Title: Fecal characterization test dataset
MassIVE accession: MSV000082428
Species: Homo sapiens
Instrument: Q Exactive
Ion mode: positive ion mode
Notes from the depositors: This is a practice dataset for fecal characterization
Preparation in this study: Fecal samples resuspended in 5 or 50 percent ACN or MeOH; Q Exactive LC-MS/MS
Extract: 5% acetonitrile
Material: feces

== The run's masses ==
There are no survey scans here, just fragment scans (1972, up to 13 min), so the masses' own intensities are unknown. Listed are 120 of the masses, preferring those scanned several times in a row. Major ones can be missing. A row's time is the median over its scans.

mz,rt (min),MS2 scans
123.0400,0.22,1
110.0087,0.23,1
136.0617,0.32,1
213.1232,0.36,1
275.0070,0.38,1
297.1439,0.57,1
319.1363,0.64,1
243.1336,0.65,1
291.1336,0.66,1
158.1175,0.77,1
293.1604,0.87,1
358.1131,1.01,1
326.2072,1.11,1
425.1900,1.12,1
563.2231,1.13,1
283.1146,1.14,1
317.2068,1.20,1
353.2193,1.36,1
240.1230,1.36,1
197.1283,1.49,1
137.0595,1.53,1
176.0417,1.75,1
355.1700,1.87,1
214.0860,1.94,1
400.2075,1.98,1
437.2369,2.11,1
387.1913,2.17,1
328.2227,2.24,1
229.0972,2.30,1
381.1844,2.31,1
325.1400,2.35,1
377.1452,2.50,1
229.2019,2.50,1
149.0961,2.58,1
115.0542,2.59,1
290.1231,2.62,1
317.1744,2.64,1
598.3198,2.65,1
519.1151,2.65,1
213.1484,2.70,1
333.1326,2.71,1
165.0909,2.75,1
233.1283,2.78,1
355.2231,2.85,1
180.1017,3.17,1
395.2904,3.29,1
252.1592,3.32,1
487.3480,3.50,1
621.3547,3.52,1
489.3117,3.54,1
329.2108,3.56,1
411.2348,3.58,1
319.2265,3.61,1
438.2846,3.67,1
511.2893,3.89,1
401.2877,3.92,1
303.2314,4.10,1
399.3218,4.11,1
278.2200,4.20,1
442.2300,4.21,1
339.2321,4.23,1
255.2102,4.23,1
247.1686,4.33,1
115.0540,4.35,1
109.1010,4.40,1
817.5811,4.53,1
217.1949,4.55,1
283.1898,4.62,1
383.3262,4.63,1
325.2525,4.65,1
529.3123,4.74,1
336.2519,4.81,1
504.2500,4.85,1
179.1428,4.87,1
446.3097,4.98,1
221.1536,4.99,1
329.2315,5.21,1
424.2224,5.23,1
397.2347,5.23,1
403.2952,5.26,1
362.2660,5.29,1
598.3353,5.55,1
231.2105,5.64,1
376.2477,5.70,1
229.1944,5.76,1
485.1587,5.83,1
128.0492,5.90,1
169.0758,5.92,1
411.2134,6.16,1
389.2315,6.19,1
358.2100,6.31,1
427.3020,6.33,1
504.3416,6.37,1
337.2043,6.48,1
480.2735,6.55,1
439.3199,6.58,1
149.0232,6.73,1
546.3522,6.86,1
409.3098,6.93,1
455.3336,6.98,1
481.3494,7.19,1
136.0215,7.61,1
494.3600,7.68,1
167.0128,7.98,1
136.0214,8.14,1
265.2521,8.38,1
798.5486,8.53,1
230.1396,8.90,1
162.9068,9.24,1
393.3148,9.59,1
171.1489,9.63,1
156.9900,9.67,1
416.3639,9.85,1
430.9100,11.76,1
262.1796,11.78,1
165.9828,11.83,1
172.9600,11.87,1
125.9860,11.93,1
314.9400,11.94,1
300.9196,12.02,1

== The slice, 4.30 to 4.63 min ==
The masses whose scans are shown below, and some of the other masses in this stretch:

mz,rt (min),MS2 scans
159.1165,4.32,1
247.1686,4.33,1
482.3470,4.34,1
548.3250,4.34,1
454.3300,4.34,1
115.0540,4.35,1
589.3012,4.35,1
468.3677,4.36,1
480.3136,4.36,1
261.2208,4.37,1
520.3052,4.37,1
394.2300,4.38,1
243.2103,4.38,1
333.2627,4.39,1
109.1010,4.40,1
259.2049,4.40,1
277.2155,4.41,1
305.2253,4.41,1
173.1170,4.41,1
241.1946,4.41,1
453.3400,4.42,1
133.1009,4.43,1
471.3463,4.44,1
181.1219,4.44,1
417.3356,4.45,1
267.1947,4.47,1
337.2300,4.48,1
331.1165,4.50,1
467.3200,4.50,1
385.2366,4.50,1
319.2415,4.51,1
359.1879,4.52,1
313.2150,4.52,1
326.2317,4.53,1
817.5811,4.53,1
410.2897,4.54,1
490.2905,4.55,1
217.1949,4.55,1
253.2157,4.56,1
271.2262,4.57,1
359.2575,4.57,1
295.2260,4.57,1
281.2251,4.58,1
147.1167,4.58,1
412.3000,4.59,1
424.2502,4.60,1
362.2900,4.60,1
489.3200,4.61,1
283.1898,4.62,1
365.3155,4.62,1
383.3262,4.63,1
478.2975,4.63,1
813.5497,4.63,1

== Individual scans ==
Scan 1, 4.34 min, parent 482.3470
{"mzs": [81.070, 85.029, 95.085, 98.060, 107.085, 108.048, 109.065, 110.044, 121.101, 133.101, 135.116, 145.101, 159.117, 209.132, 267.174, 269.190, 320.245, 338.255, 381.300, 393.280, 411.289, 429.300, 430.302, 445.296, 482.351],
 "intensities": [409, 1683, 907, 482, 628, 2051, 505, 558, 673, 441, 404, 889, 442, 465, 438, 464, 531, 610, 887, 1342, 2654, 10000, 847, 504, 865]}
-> C27H48NO6+; most likely C27H44O6 as [M+NH4]+. No structure assigned. Class: Steroids and steroid derivatives.
Fragment ions: 81.070: C6H9+ | 85.029: C4H5O2+ | 95.085: C7H11+ | 107.085: C8H11+ | 109.065: C7H9O+ | 121.101: C9H13+ | 133.101: C10H13+ | 135.116: C10H15+ | 145.101: C11H13+ | 159.117: C12H15+ | 209.132: C16H17+ | 381.300: C23H41O4+ loss of C4H7NO2 | 393.280: C27H37O2+ | 411.289: C27H39O3+ | 429.300: C27H41O4+ loss of 2 H2O + NH3 | 482.351: C27H48NO6+ (precursor)

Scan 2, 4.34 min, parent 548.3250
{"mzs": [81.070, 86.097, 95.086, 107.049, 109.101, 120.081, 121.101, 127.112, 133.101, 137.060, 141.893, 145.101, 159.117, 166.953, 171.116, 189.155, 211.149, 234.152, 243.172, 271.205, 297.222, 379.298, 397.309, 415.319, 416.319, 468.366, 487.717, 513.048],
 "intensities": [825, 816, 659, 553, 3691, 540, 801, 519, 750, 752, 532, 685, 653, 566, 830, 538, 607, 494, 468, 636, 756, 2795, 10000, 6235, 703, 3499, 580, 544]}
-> C27H50NO8S+; most likely C27H46O8S as [M+NH4]+. No structure assigned.

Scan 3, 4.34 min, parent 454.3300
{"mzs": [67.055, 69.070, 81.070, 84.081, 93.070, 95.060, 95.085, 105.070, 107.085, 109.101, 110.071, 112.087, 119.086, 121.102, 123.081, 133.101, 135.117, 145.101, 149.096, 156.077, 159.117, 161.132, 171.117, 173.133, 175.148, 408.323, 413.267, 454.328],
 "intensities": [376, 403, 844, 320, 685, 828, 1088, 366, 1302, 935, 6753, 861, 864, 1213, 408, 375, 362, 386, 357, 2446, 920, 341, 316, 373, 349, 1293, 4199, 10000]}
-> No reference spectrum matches. No confident formula. Fragments with one fitting formula: 173.133 C13H17+, 161.132 C12H17+, 159.117 C12H15+, 156.077 C6H10N3O2+, 149.096 C10H13O+, 145.101 C11H13+, 135.117 C10H15+, 133.101 C10H13+, 123.081 C8H11O+, 121.102 C9H13+, 119.086 C9H11+, 112.087 C5H10N3+, 110.071 C5H8N3+, 109.101 C8H13+, 107.085 C8H11+, 105.070 C8H9+, 95.085 C7H11+, 95.060 C5H7N2+, 93.070 C7H9+, 81.070 C6H9+, 69.070 C5H9+, 67.055 C5H7+. Often a marker: 110.071 (histidine immonium); isomers are possible.

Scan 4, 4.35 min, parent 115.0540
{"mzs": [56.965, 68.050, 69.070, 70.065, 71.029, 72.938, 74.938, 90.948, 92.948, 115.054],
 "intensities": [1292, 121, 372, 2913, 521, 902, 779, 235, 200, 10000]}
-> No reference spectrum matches. No confident formula.

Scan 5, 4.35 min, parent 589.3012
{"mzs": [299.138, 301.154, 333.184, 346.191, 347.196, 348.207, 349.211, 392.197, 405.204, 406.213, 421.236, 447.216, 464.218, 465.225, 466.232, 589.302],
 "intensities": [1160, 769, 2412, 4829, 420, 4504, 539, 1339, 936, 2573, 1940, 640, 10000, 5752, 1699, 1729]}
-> C33H41N4O6+; most likely C33H40N4O6 as [M+H]+. No structure assigned. Class: Tetrapyrroles and derivatives.
Fragment ions: 299.138: C17H19N2O3+ | 301.154: C17H21N2O3+ | 346.191: C22H24N3O+ | 348.207: C22H26N3O+ | 392.197: C23H26N3O3+ loss of C10H15NO3 | 406.213: C24H28N3O3+ loss of C9H13NO3 | 447.216: C28H31O5+ loss of C5H10N4O | 464.218: C26H30N3O5+ loss of C7H11NO | 465.225: C26H31N3O5+• | 466.232: C26H32N3O5+ loss of C7H9NO | 589.302: C33H41N4O6+ (precursor)
Ranked candidates for C33H40N4O6 [M+H]+: CC=C1C(=CC2=NC(=Cc3[nH]c(CC4NC(=O)C(CC)=C4C)c(C)c3CCC(=O)O)C(CCC(=O)O)=C2C)NC(=O)C1C (in silico) 13% | other 87%

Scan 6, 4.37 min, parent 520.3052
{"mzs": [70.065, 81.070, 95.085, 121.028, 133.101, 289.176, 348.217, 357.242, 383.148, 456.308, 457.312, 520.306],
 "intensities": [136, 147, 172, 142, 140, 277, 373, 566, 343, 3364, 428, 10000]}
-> Best ion formula, uncertain: C27H47NNaO5S+.
Fragment ions: 70.065: C4H8N+ | 81.070: C6H9+ | 95.085: C7H11+ | 121.028: C7H5O2+ | 133.101: C10H13+ | 348.217: C20H30NO4+ | 357.242: C18H38NaO3S+ loss of C9H9NO2 | 456.308: C26H43NNaO4+ loss of CH4OS | 520.306: C27H47NNaO5S+ (precursor)
Ranked candidates for C27H47NO5S [M+Na]+: CC(CCC(=O)NCCS(C)=O)C1CCC2C3C(O)CC4CC(O)CCC4(C)C3CC(O)C12C 13% | other 87%

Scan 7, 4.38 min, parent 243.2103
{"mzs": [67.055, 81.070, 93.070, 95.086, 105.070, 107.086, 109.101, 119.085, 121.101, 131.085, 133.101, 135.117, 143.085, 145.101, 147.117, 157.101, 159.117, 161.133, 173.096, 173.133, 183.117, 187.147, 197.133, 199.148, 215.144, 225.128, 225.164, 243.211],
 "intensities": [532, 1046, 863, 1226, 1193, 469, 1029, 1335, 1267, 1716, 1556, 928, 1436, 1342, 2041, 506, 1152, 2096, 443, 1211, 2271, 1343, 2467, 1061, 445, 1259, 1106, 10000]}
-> Best ion formula, uncertain: C18H27+.
Fragment ions: 67.055: C5H7+ loss of C13H20 | 81.070: C6H9+ loss of C12H18 | 93.070: C7H9+ loss of C11H18 | 95.086: C7H11+ loss of C11H16 | 105.070: C8H9+ loss of C10H18 | 107.086: C8H11+ loss of C10H16 | 109.101: C8H13+ loss of C10H14 | 119.085: C9H11+ loss of C9H16 | 121.101: C9H13+ loss of C9H14 | 131.085: C10H11+ loss of C8H16 | 133.101: C10H13+ loss of C8H14 | 135.117: C10H15+ loss of C8H12 | 143.085: C11H11+ loss of C7H16 | 145.101: C11H13+ loss of C7H14 | 147.117: C11H15+ loss of C7H12 | 157.101: C12H13+ loss of C6H14 | 159.117: C12H15+ loss of C6H12 | 161.133: C12H17+ loss of C6H10 | 173.133: C13H17+ loss of C5H10 | 187.147: C14H19+ loss of C4H8 | 199.148: C15H19+ loss of C3H8 | 243.211: C18H27+ (precursor)

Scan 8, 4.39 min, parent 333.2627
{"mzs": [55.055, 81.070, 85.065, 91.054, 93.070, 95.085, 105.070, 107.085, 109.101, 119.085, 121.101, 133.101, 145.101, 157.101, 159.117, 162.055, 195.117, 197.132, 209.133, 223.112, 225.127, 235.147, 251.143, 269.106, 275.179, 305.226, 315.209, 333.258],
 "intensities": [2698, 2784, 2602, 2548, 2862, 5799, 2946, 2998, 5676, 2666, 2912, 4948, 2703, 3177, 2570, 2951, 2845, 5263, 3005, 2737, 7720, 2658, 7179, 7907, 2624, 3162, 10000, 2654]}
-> Best ion formula, uncertain: C18H37O5+. This ion alone may not settle the call.

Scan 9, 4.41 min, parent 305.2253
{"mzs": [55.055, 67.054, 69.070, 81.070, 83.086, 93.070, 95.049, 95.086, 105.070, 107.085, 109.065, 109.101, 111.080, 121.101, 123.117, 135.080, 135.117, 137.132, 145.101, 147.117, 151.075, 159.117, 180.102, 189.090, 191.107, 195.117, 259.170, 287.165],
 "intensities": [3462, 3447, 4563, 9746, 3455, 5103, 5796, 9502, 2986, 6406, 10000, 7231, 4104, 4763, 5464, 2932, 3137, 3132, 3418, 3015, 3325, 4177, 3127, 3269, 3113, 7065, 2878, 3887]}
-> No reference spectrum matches. Formula candidates: C15H33N2O2S+, score 0.35. Fragments with one fitting formula: 159.117 C12H15+, 147.117 C11H15+, 145.101 C11H13+, 137.132 C10H17+, 135.117 C10H15+, 123.117 C9H15+, 121.101 C9H13+, 109.101 C8H13+, 107.085 C8H11+, 105.070 C8H9+, 95.086 C7H11+, 95.049 C6H7O+, 93.070 C7H9+, 83.086 C6H11+, 81.070 C6H9+, 69.070 C5H9+, 67.054 C5H7+, 55.055 C4H7+.

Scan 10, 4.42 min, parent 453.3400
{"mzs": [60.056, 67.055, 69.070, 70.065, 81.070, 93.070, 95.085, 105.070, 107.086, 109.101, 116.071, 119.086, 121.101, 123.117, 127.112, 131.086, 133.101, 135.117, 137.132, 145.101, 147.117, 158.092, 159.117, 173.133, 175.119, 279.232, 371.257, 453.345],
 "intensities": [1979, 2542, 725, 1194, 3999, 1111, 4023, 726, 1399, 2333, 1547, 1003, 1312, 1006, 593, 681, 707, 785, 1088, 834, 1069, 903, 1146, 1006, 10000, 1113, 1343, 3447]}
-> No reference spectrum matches. No confident formula. Fragments with one fitting formula: 173.133 C13H17+, 159.117 C12H15+, 158.092 C6H12N3O2+, 147.117 C11H15+, 145.101 C11H13+, 137.132 C10H17+, 135.117 C10H15+, 133.101 C10H13+, 131.086 C10H11+, 127.112 C8H15O+, 123.117 C9H15+, 121.101 C9H13+, 119.086 C9H11+, 116.071 C5H10NO2+, 109.101 C8H13+, 107.086 C8H11+, 105.070 C8H9+, 95.085 C7H11+, 93.070 C7H9+, 81.070 C6H9+, 70.065 C4H8N+, 69.070 C5H9+, 67.055 C5H7+.

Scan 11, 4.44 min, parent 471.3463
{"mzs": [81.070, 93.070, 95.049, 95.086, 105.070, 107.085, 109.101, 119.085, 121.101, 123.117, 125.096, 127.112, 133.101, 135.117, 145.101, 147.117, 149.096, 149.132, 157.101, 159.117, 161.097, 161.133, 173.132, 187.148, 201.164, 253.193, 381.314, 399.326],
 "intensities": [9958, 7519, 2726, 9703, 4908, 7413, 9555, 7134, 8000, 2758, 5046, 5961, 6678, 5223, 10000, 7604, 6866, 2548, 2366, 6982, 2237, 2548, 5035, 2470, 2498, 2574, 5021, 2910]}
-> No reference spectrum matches. No confident formula. Fragments with one fitting formula: 173.132 C13H17+, 161.133 C12H17+, 159.117 C12H15+, 157.101 C12H13+, 149.132 C11H17+, 149.096 C10H13O+, 147.117 C11H15+, 145.101 C11H13+, 135.117 C10H15+, 133.101 C10H13+, 127.112 C8H15O+, 125.096 C8H13O+, 123.117 C9H15+, 121.101 C9H13+, 119.085 C9H11+, 109.101 C8H13+, 107.085 C8H11+, 105.070 C8H9+, 95.086 C7H11+, 95.049 C6H7O+, 93.070 C7H9+, 81.070 C6H9+.

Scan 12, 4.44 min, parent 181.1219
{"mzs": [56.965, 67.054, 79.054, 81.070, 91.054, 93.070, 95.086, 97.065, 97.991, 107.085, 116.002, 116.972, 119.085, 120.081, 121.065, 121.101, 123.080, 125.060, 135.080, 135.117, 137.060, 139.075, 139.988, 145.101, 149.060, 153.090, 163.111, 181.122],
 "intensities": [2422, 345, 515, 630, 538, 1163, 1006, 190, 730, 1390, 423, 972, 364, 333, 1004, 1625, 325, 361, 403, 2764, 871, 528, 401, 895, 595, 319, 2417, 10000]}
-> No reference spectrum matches. No confident formula. Precursor loses H2O to 163.111, 2 H2O to 145.101, CH2O2 to 135.117, C2H4O2 to 121.101. Fragments with one fitting formula: 163.111 C11H15O+, 135.117 C10H15+, 135.080 C9H11O+, 125.060 C7H9O2+, 123.080 C8H11O+, 121.101 C9H13+, 121.065 C8H9O+, 120.081 C8H10N+, 119.085 C9H11+, 107.085 C8H11+, 97.065 C6H9O+, 95.086 C7H11+, 93.070 C7H9+, 91.054 C7H7+, 81.070 C6H9+, 79.054 C6H7+, 67.054 C5H7+. Often a marker: 91.054 (benzyl or tropylium); isomers are possible.

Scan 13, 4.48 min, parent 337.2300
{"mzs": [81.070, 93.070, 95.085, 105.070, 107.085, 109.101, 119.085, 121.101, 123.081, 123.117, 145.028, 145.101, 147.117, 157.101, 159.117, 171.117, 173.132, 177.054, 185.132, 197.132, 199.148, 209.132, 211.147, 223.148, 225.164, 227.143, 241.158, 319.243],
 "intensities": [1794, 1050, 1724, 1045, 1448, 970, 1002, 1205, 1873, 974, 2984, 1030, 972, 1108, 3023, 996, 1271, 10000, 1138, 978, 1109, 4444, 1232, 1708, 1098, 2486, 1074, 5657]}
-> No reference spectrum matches. No confident formula. Fragments with one fitting formula: 173.132 C13H17+, 159.117 C12H15+, 147.117 C11H15+, 145.101 C11H13+, 123.117 C9H15+, 123.081 C8H11O+, 121.101 C9H13+, 119.085 C9H11+, 109.101 C8H13+, 107.085 C8H11+, 105.070 C8H9+, 95.085 C7H11+, 93.070 C7H9+, 81.070 C6H9+.

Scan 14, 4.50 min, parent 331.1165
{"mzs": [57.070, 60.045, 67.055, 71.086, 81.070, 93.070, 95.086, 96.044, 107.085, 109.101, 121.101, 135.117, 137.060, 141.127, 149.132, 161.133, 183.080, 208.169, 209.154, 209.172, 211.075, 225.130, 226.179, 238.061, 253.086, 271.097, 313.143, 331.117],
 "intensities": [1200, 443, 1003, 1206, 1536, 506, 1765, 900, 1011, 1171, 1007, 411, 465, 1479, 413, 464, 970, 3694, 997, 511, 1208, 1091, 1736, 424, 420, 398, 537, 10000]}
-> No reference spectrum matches. No confident formula. Precursor loses C2H4O2 to 271.097. Fragments with one fitting formula: 161.133 C12H17+, 149.132 C11H17+, 141.127 C9H17O+, 135.117 C10H15+, 121.101 C9H13+, 109.101 C8H13+, 107.085 C8H11+, 96.044 C5H6NO+, 95.086 C7H11+, 93.070 C7H9+, 81.070 C6H9+, 71.086 C5H11+, 67.055 C5H7+, 60.045 C2H6NO+, 57.070 C4H9+.

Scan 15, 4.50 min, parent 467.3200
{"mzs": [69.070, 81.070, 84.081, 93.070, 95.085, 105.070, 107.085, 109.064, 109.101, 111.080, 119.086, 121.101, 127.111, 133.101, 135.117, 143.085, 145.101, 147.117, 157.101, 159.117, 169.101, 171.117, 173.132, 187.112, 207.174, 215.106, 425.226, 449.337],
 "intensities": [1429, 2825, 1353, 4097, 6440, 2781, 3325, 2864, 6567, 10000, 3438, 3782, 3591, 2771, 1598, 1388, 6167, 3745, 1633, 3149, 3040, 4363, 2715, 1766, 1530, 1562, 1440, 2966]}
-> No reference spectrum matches. No confident formula. Fragments with one fitting formula: 173.132 C13H17+, 171.117 C13H15+, 169.101 C13H13+, 159.117 C12H15+, 157.101 C12H13+, 147.117 C11H15+, 145.101 C11H13+, 143.085 C11H11+, 135.117 C10H15+, 133.101 C10H13+, 127.111 C8H15O+, 121.101 C9H13+, 119.086 C9H11+, 111.080 C7H11O+, 109.101 C8H13+, 107.085 C8H11+, 105.070 C8H9+, 95.085 C7H11+, 93.070 C7H9+, 84.081 C5H10N+, 81.070 C6H9+, 69.070 C5H9+.

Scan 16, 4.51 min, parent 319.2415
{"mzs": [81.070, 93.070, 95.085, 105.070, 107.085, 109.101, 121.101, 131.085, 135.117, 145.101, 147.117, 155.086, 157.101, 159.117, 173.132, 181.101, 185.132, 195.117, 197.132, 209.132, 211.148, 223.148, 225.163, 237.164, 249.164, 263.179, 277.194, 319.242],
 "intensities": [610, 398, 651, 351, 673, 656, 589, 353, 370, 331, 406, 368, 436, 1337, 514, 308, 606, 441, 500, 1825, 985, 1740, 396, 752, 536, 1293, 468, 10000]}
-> Best ion formula, uncertain: C24H31+.
Fragment ions: 81.070: C6H9+ | 93.070: C7H9+ | 95.085: C7H11+ | 105.070: C8H9+ | 107.085: C8H11+ | 109.101: C8H13+ | 121.101: C9H13+ loss of C15H18 | 131.085: C10H11+ loss of C14H20 | 135.117: C10H15+ loss of C14H16 | 145.101: C11H13+ loss of C13H18 | 147.117: C11H15+ loss of C13H16 | 155.086: C12H11+ loss of C12H20 | 157.101: C12H13+ loss of C12H18 | 159.117: C12H15+ loss of C12H16 | 173.132: C13H17+ loss of C11H14 | 181.101: C14H13+ loss of C10H18 | 185.132: C14H17+ loss of C10H14 | 195.117: C15H15+ loss of C9H16 | 197.132: C15H17+ loss of C9H14 | 209.132: C16H17+ loss of C8H14 | 211.148: C16H19+ loss of C8H12 | 223.148: C17H19+ loss of C7H12 | 225.163: C17H21+ loss of C7H10 | 237.164: C18H21+ loss of C6H10 | 249.164: C19H21+ loss of C5H10 | 263.179: C20H23+ loss of C4H8 | 277.194: C21H25+ loss of C3H6 | 319.242: C24H31+ (precursor)

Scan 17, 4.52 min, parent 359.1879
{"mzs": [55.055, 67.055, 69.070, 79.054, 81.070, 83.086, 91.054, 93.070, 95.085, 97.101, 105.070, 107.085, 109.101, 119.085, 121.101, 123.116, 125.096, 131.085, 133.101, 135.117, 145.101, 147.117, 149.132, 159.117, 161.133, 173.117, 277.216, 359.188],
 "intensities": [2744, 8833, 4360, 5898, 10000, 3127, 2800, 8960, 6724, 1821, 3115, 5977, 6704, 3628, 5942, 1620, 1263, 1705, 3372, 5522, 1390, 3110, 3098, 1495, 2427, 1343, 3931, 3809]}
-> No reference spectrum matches. Formula candidates: C18H31O5S+, score 0.42; C21H28ClN2O+, score 0.16. Fragments with one fitting formula: 173.117 C9H17O3+, 161.133 C12H17+, 159.117 C12H15+, 149.132 C11H17+, 147.117 C11H15+, 145.101 C11H13+, 135.117 C10H15+, 133.101 C10H13+, 131.085 C10H11+, 125.096 C8H13O+, 123.116 C9H15+, 121.101 C9H13+, 119.085 C9H11+, 109.101 C8H13+, 107.085 C8H11+, 105.070 C8H9+, 97.101 C7H13+, 95.085 C7H11+, 93.070 C7H9+, 91.054 C7H7+, 83.086 C6H11+, 81.070 C6H9+, 79.054 C6H7+, 69.070 C5H9+, 67.055 C5H7+, 55.055 C4H7+. Often a marker: 91.054 (benzyl or tropylium); isomers are possible.

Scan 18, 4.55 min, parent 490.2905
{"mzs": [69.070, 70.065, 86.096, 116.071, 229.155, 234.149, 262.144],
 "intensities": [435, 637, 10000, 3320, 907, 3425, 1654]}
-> Best ion formula, uncertain: C26H40N3O6+. Class: Carboxylic acids and derivatives.
Fragment ions: 69.070: C5H9+ | 70.065: C4H8N+ | 86.096: C5H12N+ | 116.071: C5H10NO2+ | 229.155: C11H21N2O3+ | 234.149: C14H20NO2+ | 262.144: C15H20NO3+

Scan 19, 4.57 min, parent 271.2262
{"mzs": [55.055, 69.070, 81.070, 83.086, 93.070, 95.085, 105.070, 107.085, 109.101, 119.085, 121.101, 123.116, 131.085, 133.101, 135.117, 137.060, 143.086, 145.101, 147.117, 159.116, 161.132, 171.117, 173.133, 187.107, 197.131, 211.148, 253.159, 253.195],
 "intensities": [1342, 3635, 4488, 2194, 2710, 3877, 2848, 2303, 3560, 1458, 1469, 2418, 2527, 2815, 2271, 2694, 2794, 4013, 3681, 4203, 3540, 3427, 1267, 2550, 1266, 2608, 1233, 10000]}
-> Ion formula C16H31O3+; adduct and structure open. This scan alone may not settle the call.
Fragment ions: 55.055: C4H7+ | 69.070: C5H9+ | 81.070: C6H9+ loss of C10H22O3 | 83.086: C6H11+ loss of C10H20O3 | 93.070: C7H9+ | 95.085: C7H11+ loss of C9H20O3 | 105.070: C8H9+ | 107.085: C8H11+ | 109.101: C8H13+ loss of C8H18O3 | 119.085: C9H11+ | 121.101: C9H13+ | 123.116: C9H15+ loss of C7H16O3 | 131.085: C10H11+ | 133.101: C10H13+ | 135.117: C10H15+ | 145.101: C11H13+ | 147.117: C11H15+ | 173.133: C13H17+

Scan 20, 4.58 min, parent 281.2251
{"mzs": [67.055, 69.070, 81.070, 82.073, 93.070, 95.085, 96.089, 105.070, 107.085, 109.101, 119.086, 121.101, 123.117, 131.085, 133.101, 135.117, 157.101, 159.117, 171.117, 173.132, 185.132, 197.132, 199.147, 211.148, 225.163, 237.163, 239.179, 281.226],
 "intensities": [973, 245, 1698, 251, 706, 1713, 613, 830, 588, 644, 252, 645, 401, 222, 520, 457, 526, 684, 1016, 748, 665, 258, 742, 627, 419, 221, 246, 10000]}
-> Best ion formula, uncertain: C21H29+.
Fragment ions: 67.055: C5H7+ | 69.070: C5H9+ | 81.070: C6H9+ | 93.070: C7H9+ loss of C14H20 | 95.085: C7H11+ loss of C14H18 | 105.070: C8H9+ loss of C13H20 | 107.085: C8H11+ loss of C13H18 | 109.101: C8H13+ loss of C13H16 | 119.086: C9H11+ loss of C12H18 | 121.101: C9H13+ loss of C12H16 | 123.117: C9H15+ loss of C12H14 | 131.085: C10H11+ loss of C11H18 | 133.101: C10H13+ loss of C11H16 | 135.117: C10H15+ loss of C11H14 | 157.101: C12H13+ loss of C9H16 | 159.117: C12H15+ loss of C9H14 | 171.117: C13H15+ loss of C8H14 | 173.132: C13H17+ loss of C8H12 | 185.132: C14H17+ loss of C7H12 | 197.132: C15H17+ loss of C6H12 | 199.147: C15H19+ loss of C6H10 | 211.148: C16H19+ loss of C5H10 | 225.163: C17H21+ loss of C4H8 | 237.163: C18H21+ loss of C3H8 | 239.179: C18H23+ loss of C3H6 | 281.226: C21H29+ (precursor)

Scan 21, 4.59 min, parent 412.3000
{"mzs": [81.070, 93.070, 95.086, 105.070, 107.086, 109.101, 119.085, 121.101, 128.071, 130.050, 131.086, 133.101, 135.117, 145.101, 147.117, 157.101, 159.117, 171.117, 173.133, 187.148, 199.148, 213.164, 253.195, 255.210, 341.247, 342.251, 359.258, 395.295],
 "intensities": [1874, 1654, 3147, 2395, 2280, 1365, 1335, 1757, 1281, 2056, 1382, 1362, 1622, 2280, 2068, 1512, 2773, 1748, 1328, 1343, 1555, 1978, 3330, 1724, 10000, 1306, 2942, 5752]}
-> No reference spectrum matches. No confident formula. Fragments with one fitting formula: 173.133 C13H17+, 171.117 C13H15+, 159.117 C12H15+, 157.101 C12H13+, 147.117 C11H15+, 145.101 C11H13+, 135.117 C10H15+, 133.101 C10H13+, 131.086 C10H11+, 130.050 C5H8NO3+, 128.071 C6H10NO2+, 121.101 C9H13+, 119.085 C9H11+, 109.101 C8H13+, 107.086 C8H11+, 105.070 C8H9+, 95.086 C7H11+, 93.070 C7H9+, 81.070 C6H9+.

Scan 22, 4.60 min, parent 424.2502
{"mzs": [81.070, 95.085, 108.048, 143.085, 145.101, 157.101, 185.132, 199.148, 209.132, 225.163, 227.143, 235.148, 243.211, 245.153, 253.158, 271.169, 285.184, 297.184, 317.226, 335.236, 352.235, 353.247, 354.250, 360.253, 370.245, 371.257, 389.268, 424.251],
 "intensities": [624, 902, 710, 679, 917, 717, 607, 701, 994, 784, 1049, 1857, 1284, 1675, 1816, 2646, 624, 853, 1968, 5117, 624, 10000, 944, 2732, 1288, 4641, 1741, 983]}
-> Best ion formula, uncertain: C23H38NO4S+. This scan alone may not settle the call. Much of the strong signal is not assigned to this ion.

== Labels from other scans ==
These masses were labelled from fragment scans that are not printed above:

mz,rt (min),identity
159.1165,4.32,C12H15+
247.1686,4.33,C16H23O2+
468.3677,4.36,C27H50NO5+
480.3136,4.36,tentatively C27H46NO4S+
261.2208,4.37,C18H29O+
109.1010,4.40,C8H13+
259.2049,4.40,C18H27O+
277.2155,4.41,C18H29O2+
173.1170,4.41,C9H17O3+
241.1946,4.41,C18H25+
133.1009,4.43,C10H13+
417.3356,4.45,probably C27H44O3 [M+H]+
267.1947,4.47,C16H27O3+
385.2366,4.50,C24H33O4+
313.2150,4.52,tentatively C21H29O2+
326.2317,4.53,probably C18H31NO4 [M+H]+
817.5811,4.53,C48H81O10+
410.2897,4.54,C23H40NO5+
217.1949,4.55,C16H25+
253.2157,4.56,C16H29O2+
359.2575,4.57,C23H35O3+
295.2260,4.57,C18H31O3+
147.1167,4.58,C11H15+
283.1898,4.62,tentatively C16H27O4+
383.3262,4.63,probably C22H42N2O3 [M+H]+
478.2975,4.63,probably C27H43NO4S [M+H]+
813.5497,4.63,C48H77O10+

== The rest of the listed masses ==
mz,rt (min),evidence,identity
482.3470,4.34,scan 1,probably C27H44O6 [M+NH4]+
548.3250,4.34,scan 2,probably C27H46O8S [M+NH4]+
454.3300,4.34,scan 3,no label
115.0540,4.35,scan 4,no label
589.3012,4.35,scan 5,probably C33H40N4O6 [M+H]+
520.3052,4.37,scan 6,tentatively C27H47NNaO5S+
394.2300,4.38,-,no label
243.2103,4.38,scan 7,tentatively C18H27+
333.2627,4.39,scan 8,tentatively C18H37O5+
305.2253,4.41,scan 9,no label
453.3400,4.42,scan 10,no label
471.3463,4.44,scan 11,no label
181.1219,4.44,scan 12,no label
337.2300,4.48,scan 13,no label
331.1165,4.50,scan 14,no label
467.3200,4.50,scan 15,no label
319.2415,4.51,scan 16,tentatively C24H31+
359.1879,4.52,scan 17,no label
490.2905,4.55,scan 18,tentatively C26H40N3O6+
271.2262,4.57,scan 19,probably C16H31O3+
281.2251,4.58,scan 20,tentatively C21H29+
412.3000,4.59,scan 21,no label
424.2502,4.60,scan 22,tentatively C23H38NO4S+ (the spectrum may be mixed)
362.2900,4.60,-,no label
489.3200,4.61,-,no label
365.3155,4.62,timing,probably [M+H-H2O]+ of the molecule that gives 383.3262 (C22H42N2O3)

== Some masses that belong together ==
- At 4.63 min, 2 masses probably come from one molecule, C22H42N2O3: 383.3262 [M+H]+ and 365.3155 [M+H-H2O]+.